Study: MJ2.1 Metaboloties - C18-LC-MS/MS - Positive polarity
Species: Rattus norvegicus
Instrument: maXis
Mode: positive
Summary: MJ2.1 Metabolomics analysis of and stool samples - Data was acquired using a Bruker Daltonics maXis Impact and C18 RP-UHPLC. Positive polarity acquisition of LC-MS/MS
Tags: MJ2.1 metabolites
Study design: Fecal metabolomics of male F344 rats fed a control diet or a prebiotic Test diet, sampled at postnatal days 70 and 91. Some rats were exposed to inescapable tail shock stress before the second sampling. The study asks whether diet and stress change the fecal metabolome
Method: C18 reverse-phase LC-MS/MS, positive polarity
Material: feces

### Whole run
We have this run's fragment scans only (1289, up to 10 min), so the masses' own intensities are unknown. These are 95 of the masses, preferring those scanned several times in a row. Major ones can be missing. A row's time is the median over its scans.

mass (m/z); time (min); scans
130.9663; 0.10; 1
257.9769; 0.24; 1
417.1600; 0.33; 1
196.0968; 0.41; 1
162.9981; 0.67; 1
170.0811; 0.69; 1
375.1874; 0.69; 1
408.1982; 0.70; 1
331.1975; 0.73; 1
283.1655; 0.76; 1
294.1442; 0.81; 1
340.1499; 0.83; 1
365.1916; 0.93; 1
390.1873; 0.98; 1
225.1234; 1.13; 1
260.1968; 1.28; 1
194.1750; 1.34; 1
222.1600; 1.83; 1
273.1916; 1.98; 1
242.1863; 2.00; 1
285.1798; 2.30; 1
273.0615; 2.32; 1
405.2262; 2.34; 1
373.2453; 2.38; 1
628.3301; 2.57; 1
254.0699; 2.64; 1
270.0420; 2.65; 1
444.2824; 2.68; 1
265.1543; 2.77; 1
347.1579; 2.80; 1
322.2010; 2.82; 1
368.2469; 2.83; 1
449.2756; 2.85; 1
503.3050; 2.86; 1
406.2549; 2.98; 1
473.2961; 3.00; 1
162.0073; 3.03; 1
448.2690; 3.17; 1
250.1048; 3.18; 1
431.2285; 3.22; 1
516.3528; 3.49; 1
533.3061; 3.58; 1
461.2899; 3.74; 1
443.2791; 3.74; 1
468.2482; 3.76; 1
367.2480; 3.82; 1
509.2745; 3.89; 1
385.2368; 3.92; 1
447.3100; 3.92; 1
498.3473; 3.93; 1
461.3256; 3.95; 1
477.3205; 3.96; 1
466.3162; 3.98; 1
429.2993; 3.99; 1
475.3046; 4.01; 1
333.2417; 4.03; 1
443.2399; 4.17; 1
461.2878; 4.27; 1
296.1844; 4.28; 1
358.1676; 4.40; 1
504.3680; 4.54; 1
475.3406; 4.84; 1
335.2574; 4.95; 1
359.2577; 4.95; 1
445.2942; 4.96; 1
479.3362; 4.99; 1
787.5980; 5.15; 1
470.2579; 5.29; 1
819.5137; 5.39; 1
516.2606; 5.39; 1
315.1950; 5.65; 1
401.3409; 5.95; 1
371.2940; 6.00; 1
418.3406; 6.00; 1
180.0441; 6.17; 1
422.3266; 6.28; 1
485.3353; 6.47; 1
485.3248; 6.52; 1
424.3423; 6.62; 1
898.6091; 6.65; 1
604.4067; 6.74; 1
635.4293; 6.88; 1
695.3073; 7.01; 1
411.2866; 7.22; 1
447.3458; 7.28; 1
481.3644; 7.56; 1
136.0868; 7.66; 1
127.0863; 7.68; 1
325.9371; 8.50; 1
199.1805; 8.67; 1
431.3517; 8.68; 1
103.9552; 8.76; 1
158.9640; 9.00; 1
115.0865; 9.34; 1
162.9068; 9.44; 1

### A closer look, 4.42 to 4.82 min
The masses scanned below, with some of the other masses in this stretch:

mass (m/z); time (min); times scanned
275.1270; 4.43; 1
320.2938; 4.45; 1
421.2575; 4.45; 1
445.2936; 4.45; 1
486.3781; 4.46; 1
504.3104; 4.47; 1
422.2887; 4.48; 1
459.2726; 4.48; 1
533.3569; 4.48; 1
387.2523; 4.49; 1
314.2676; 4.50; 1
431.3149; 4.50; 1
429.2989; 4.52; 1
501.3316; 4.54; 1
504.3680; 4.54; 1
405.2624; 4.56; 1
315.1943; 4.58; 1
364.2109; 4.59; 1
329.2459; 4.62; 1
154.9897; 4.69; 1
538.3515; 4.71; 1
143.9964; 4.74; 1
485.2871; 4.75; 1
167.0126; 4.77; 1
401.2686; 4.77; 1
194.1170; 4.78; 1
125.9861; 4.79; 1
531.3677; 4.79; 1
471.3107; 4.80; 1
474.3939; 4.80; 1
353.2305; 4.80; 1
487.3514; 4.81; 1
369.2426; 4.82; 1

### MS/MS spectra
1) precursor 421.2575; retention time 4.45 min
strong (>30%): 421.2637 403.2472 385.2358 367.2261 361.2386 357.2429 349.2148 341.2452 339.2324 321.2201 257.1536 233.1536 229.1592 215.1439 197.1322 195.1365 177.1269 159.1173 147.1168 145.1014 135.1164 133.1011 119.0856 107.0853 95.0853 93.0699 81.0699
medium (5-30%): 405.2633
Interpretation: Level 3: related to the [M+H]+ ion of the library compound, CC(CCC(=O)O)C1CCC2C3C(=O)C(O)C4CC(O)CCC4(C)C3CCC12C, with +O -H2 (+13.9793 Da). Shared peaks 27, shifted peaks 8. Ion C24H37O6+, neutral C24H36O6. The formula is firmer than the structure.
Peak assignments: 403.2472 C24H35O5+ (H2O lost); 385.2358 C24H33O4+ (2 H2O lost); 367.2261 C24H31O3+ (3 H2O lost); 357.2429 C23H33O3+ (CH2O2 + H2O lost); 349.2148 C24H29O2+; 339.2324 C23H31O2+; 321.2201 C23H29O+; 229.1592 C16H21O+ (C8H16O5 lost); 215.1439 C15H19O+; 197.1322 C15H17+; 177.1269 C12H17O+; 159.1173 C12H15+; 147.1168 C11H15+; 145.1014 C11H13+; 135.1164 C10H15+; 133.1011 C10H13+; 119.0856 C9H11+; 107.0853 C8H11+; 95.0853 C7H11+; 93.0699 C7H9+; 81.0699 C6H9+

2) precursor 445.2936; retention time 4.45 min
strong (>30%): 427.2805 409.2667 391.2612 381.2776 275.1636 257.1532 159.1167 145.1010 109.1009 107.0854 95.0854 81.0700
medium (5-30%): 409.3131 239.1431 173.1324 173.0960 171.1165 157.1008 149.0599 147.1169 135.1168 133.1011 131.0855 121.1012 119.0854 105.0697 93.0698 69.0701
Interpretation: The ion is C27H41O5+.
Peak assignments: 391.2612 C27H35O2+ (3 H2O lost); 381.2776 C26H37O2+ (CH2O2 + H2O lost); 275.1636 C17H23O3+ (C10H18O2 lost); 257.1532 C17H21O2+ (C10H20O3 lost); 239.1431 C17H19O+; 173.1324 C13H17+; 173.0960 C12H13O+; 171.1165 C13H15+; 159.1167 C12H15+; 157.1008 C12H13+; 149.0599 C9H9O2+; 147.1169 C11H15+; 145.1010 C11H13+; 135.1168 C10H15+; 133.1011 C10H13+; 131.0855 C10H11+; 121.1012 C9H13+; 119.0854 C9H11+; 109.1009 C8H13+; 107.0854 C8H11+; 105.0697 C8H9+; 95.0854 C7H11+; 93.0698 C7H9+; 81.0700 C6H9+; 69.0701 C5H9+

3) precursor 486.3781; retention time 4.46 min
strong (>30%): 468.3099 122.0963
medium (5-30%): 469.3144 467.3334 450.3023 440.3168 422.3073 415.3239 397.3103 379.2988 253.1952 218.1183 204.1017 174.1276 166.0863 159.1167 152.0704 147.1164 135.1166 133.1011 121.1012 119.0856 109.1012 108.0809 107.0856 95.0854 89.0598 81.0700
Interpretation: The ion is C27H52NO6+. A better scan would help confirm this.

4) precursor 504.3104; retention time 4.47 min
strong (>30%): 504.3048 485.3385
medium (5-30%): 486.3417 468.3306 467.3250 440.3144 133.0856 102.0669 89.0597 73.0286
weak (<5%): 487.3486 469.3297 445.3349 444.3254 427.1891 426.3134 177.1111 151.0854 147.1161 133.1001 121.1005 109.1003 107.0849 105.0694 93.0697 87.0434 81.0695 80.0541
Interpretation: By mass alone: 147.1161 C11H15+, 121.1005 C9H13+, 109.1003 C8H13+, 107.0849 C8H11+, 105.0694 C8H9+, 93.0697 C7H9+, 89.0597 C4H9O2+, 87.0434 C4H7O2+, 81.0695 C6H9+, 73.0286 C3H5O2+.

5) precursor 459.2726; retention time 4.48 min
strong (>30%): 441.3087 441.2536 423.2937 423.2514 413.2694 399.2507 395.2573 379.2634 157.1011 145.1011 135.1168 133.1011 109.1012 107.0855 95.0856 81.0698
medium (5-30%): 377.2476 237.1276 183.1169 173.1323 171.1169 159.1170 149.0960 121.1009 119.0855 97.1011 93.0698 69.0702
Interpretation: Mass differences fit 2 H2O to 423.2514, C2H4O2 to 399.2507, CH2O2 + H2O to 395.2573. By mass alone: 173.1323 C13H17+, 171.1169 C13H15+, 159.1170 C12H15+, 157.1011 C12H13+, 149.0960 C10H13O+, 145.1011 C11H13+, 135.1168 C10H15+, 133.1011 C10H13+, 121.1009 C9H13+, 119.0855 C9H11+, 109.1012 C8H13+, 107.0855 C8H11+, 97.1011 C7H13+, 95.0856 C7H11+, 93.0698 C7H9+, 81.0698 C6H9+, 69.0702 C5H9+.

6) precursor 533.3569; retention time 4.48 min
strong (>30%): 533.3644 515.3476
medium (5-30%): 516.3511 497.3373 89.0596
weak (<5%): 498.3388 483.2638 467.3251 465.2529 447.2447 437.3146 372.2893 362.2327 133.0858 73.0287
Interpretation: Tentative formulas, best first: C30H49N2O6+ 0.84. If right, neutral C30H48N2O6, [M+H]+. Under C30H49N2O6+: assigned ions: 515.3476 C30H47N2O5+, 497.3373 C30H45N2O4+, 467.3251 C29H43N2O3+. Mass differences fit H2O to 515.3476, 2 H2O to 497.3373.

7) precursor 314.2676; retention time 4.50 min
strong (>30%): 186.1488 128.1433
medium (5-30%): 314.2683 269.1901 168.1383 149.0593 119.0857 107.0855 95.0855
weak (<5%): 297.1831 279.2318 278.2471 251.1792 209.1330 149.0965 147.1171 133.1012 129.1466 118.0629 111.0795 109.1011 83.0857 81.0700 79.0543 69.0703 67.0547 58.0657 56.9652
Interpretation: The ion is C18H36NO3+.
Peak assignments: 314.2683 C18H36NO3+ (precursor); 186.1488 C10H20NO2+ (C8H16O lost); 168.1383 C10H18NO+ (C8H18O2 lost); 128.1433 C8H18N+ (C10H18O3 lost); 119.0857 C9H11+; 109.1011 C8H13+; 107.0855 C8H11+; 95.0855 C7H11+; 81.0700 C6H9+; 69.0703 C5H9+; 67.0547 C5H7+

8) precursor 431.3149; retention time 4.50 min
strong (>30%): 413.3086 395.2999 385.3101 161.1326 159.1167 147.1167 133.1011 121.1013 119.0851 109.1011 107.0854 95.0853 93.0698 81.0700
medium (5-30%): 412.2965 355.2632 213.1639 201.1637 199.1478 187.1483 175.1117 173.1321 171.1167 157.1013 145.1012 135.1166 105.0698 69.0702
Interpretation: The ion is C27H43O4+. Class: Steroids and steroid derivatives.
Peak assignments: 412.2965 C27H40O3+•; 385.3101 C26H41O2+ (CH2O2 lost); 355.2632 C24H35O2+ (C3H8O2 lost); 213.1639 C16H21+; 201.1637 C15H21+; 199.1478 C15H19+; 187.1483 C14H19+; 175.1117 C12H15O+; 173.1321 C13H17+; 171.1167 C13H15+; 161.1326 C12H17+; 159.1167 C12H15+; 157.1013 C12H13+; 147.1167 C11H15+; 145.1012 C11H13+; 135.1166 C10H15+; 133.1011 C10H13+; 121.1013 C9H13+; 119.0851 C9H11+; 109.1011 C8H13+; 107.0854 C8H11+; 105.0698 C8H9+; 95.0853 C7H11+; 93.0698 C7H9+; 81.0700 C6H9+; 69.0702 C5H9+

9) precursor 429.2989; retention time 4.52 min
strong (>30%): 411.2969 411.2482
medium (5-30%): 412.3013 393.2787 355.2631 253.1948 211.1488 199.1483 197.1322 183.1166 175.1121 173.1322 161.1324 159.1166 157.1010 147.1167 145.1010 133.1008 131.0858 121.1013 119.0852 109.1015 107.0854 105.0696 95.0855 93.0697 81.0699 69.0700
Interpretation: The ion is C27H41O4+.
Peak assignments: 393.2787 C27H37O2+ (2 H2O lost); 355.2631 C24H35O2+ (C3H6O2 lost); 253.1948 C19H25+ (C8H16O4 lost); 211.1488 C16H19+; 199.1483 C15H19+; 197.1322 C15H17+; 183.1166 C14H15+; 175.1121 C12H15O+; 173.1322 C13H17+; 161.1324 C12H17+; 159.1166 C12H15+; 157.1010 C12H13+; 147.1167 C11H15+; 145.1010 C11H13+; 133.1008 C10H13+; 131.0858 C10H11+; 121.1013 C9H13+; 119.0852 C9H11+; 109.1015 C8H13+; 107.0854 C8H11+; 105.0696 C8H9+; 95.0855 C7H11+; 93.0697 C7H9+; 81.0699 C6H9+; 69.0700 C5H9+

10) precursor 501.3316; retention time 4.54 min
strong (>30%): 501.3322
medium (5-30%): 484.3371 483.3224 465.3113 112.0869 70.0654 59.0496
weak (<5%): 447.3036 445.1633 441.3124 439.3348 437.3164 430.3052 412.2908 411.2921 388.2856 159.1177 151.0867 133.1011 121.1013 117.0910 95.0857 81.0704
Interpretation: The ion is C29H45N2O5+.
Peak assignments: 501.3322 C29H45N2O5+ (precursor); 483.3224 C29H43N2O4+ (H2O lost); 465.3113 C29H41N2O3+ (2 H2O lost); 441.3124 C27H41N2O3+ (C2H4O2 lost); 437.3164 C28H41N2O2+ (CH2O2 + H2O lost); 151.0867 C8H11N2O+; 117.0910 C6H13O2+; 70.0654 C4H8N+; 59.0496 C3H7O+

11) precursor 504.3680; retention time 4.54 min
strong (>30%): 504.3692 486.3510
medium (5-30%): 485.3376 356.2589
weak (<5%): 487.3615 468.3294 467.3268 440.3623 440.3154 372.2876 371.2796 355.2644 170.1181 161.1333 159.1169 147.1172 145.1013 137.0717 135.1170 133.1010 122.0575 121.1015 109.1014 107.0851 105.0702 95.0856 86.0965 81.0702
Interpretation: By mass alone: 159.1169 C12H15+, 133.1010 C10H13+, 121.1015 C9H13+, 107.0851 C8H11+, 95.0856 C7H11+, 86.0965 C5H12N+.

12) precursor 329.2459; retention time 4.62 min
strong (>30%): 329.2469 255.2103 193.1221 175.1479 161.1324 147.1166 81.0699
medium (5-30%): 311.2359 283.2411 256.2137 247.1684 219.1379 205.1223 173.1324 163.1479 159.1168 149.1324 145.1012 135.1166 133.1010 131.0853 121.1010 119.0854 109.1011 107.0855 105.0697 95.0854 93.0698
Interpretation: The ion is C22H33O2+. Class: Steroids and steroid derivatives.
Peak assignments: 329.2469 C22H33O2+ (precursor); 311.2359 C22H31O+ (H2O lost); 283.2411 C21H31+ (CH2O2 lost); 255.2103 C19H27+ (C3H6O2 lost); 247.1684 C16H23O2+ (C6H10 lost); 219.1379 C14H19O2+ (C8H14 lost); 205.1223 C13H17O2+ (C9H16 lost); 193.1221 C12H17O2+ (C10H16 lost); 175.1479 C13H19+ (C9H14O2 lost); 173.1324 C13H17+ (C9H16O2 lost); 163.1479 C12H19+ (C10H14O2 lost); 161.1324 C12H17+ (C10H16O2 lost); 159.1168 C12H15+ (C10H18O2 lost); 149.1324 C11H17+ (C11H16O2 lost); 147.1166 C11H15+ (C11H18O2 lost); 145.1012 C11H13+ (C11H20O2 lost); 135.1166 C10H15+ (C12H18O2 lost); 133.1010 C10H13+ (C12H20O2 lost); 131.0853 C10H11+ (C12H22O2 lost); 121.1010 C9H13+; 119.0854 C9H11+; 109.1011 C8H13+; 107.0855 C8H11+; 105.0697 C8H9+; 95.0854 C7H11+; 93.0698 C7H9+; 81.0699 C6H9+

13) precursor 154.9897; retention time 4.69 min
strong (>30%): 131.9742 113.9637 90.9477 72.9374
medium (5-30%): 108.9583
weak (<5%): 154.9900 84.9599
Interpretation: Likely inorganic or metal-containing ion.

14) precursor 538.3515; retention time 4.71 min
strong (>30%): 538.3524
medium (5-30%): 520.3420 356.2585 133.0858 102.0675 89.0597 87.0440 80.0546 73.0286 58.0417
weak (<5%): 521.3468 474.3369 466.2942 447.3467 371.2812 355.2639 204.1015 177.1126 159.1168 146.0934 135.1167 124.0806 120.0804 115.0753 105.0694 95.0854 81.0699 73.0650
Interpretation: Ion formula probably C33H48NO5+. This ion alone may not settle the call.
Peak assignments: 538.3524 C33H48NO5+ (precursor); 520.3420 C33H46NO4+ (H2O lost); 474.3369 C32H44NO2+ (CH2O2 + H2O lost); 466.2942 C29H40NO4+ (C4H8O lost); 371.2812 C24H37NO2+•; 356.2585 C23H34NO2+ (C10H14O3 lost); 355.2639 C24H35O2+ (C9H13NO3 lost); 204.1015 C12H14NO2+; 159.1168 C12H15+; 135.1167 C10H15+; 120.0804 C8H10N+; 115.0753 C6H11O2+; 105.0694 C8H9+; 95.0854 C7H11+; 87.0440 C4H7O2+; 81.0699 C6H9+; 73.0650 C4H9O+; 73.0286 C3H5O2+

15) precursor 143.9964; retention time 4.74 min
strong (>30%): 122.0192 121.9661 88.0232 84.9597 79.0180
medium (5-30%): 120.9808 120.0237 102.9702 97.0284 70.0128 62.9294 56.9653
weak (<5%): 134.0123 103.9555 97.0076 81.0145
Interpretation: By mass alone: 97.0284 C5H5O2+, 79.0180 C5H3O+.

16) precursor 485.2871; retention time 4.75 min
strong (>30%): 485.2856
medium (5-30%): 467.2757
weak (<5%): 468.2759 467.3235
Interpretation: Ion formula probably C27H42NaO6+. Class: Steroids and steroid derivatives.
Peak assignments: 485.2856 C27H42NaO6+ (precursor); 467.2757 C27H40NaO5+ (H2O lost)
Candidates for C27H42O6 [M+Na]+, with the chance of each: shidasterone, CC1(C)CCC(C(C)(O)C2CCC3(O)C4=CC(=O)C5CC(O)C(O)CC5(C)C4CCC23C)O1 0.35; Podecdysone B, CC(C)(O)CCC(O)C(C)(O)C1CC=C2C3=C(CCC21C)C1(C)CC(O)C(O)CC1C(=O)C3 0.08; CC(C)(O)CCC(O)C(C)(O)C1CCC2(C)C1=CCC1C2=CC(=O)C2CC(O)C(O)CC21C 0.04; 3-dehydroecdysone, CC(C(O)CCC(C)(C)O)C1CCC2(O)C3=CC(=O)C4CC(=O)C(O)CC4(C)C3CCC12C 0.03; something else 0.50

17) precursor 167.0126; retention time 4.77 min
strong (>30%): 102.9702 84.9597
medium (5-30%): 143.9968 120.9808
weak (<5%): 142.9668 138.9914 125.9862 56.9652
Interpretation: Likely inorganic or metal-containing ion.

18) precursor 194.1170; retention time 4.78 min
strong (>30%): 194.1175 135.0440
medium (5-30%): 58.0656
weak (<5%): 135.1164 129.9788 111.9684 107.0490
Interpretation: Tentatively (4-carboxyphenyl)methyl-trimethylazanium, C[N+](C)(C)Cc1ccc(C(=O)O)cc1 (C11H16NO2, [M]+).
Peak assignments: 194.1175 C11H16NO2+ (precursor); 135.0440 C8H7O2+ (C3H9N lost); 107.0490 C7H7O+ (C4H9NO lost); 58.0656 C3H8N+ (C8H8O2 lost)
Candidates for C11H16NO2 [M]+, with the chance of each: (4-carboxyphenyl)methyl-trimethylazanium, C[N+](C)(C)Cc1ccc(C(=O)O)cc1 0.58; (3-carboxyphenyl)methyl-trimethylazanium, C[N+](C)(C)Cc1cccc(C(=O)O)c1 0.06; something else 0.36

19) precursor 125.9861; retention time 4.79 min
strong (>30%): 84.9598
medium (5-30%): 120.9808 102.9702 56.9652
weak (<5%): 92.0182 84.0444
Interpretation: Reads as calcium adduct ion (CaC3H4NO2+).

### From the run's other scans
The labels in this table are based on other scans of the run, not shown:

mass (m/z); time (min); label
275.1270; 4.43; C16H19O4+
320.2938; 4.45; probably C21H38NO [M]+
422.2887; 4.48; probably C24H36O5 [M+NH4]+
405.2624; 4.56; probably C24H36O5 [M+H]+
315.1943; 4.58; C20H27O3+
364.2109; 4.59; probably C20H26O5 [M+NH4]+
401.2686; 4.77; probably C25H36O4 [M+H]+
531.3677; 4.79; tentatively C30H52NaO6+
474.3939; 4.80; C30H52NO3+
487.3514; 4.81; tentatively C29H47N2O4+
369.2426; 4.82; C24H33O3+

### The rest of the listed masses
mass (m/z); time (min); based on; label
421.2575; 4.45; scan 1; probably C24H36O6 [M+H]+
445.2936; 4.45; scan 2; C27H41O5+
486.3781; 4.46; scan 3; probably C27H52NO6+
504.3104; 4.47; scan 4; unassigned
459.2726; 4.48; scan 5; unassigned
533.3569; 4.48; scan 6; unassigned
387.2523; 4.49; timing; probably [M+H-H2O]+ of the molecule that gives 405.2624 (C24H36O5)
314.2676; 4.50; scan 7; C18H36NO3+
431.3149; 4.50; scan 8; C27H43O4+
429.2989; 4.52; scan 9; C27H41O4+
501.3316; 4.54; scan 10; C29H45N2O5+
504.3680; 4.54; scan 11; unassigned
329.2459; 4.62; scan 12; C22H33O2+
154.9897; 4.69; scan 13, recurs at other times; probably an inorganic or metal-containing ion (perhaps background, or a peak's tail)
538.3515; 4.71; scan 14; tentatively C33H48NO5+
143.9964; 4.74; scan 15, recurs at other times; unassigned (perhaps background, or a peak's tail)
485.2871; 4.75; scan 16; tentatively C27H42NaO6+
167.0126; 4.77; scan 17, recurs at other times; probably an inorganic or metal-containing ion (perhaps background, or a peak's tail)
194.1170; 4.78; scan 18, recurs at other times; tentatively (4-carboxyphenyl)methyl-trimethylazanium, C11H16NO2 [M]+, usually a lab contaminant (perhaps background, or a peak's tail)
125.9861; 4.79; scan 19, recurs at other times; probably a calcium adduct ion (perhaps background, or a peak's tail)
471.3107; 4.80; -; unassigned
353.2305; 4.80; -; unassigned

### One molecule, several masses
- At 4.56 min, 2 masses probably come from one molecule, C24H36O5: 405.2624 [M+H]+ and 387.2523 [M+H-H2O]+.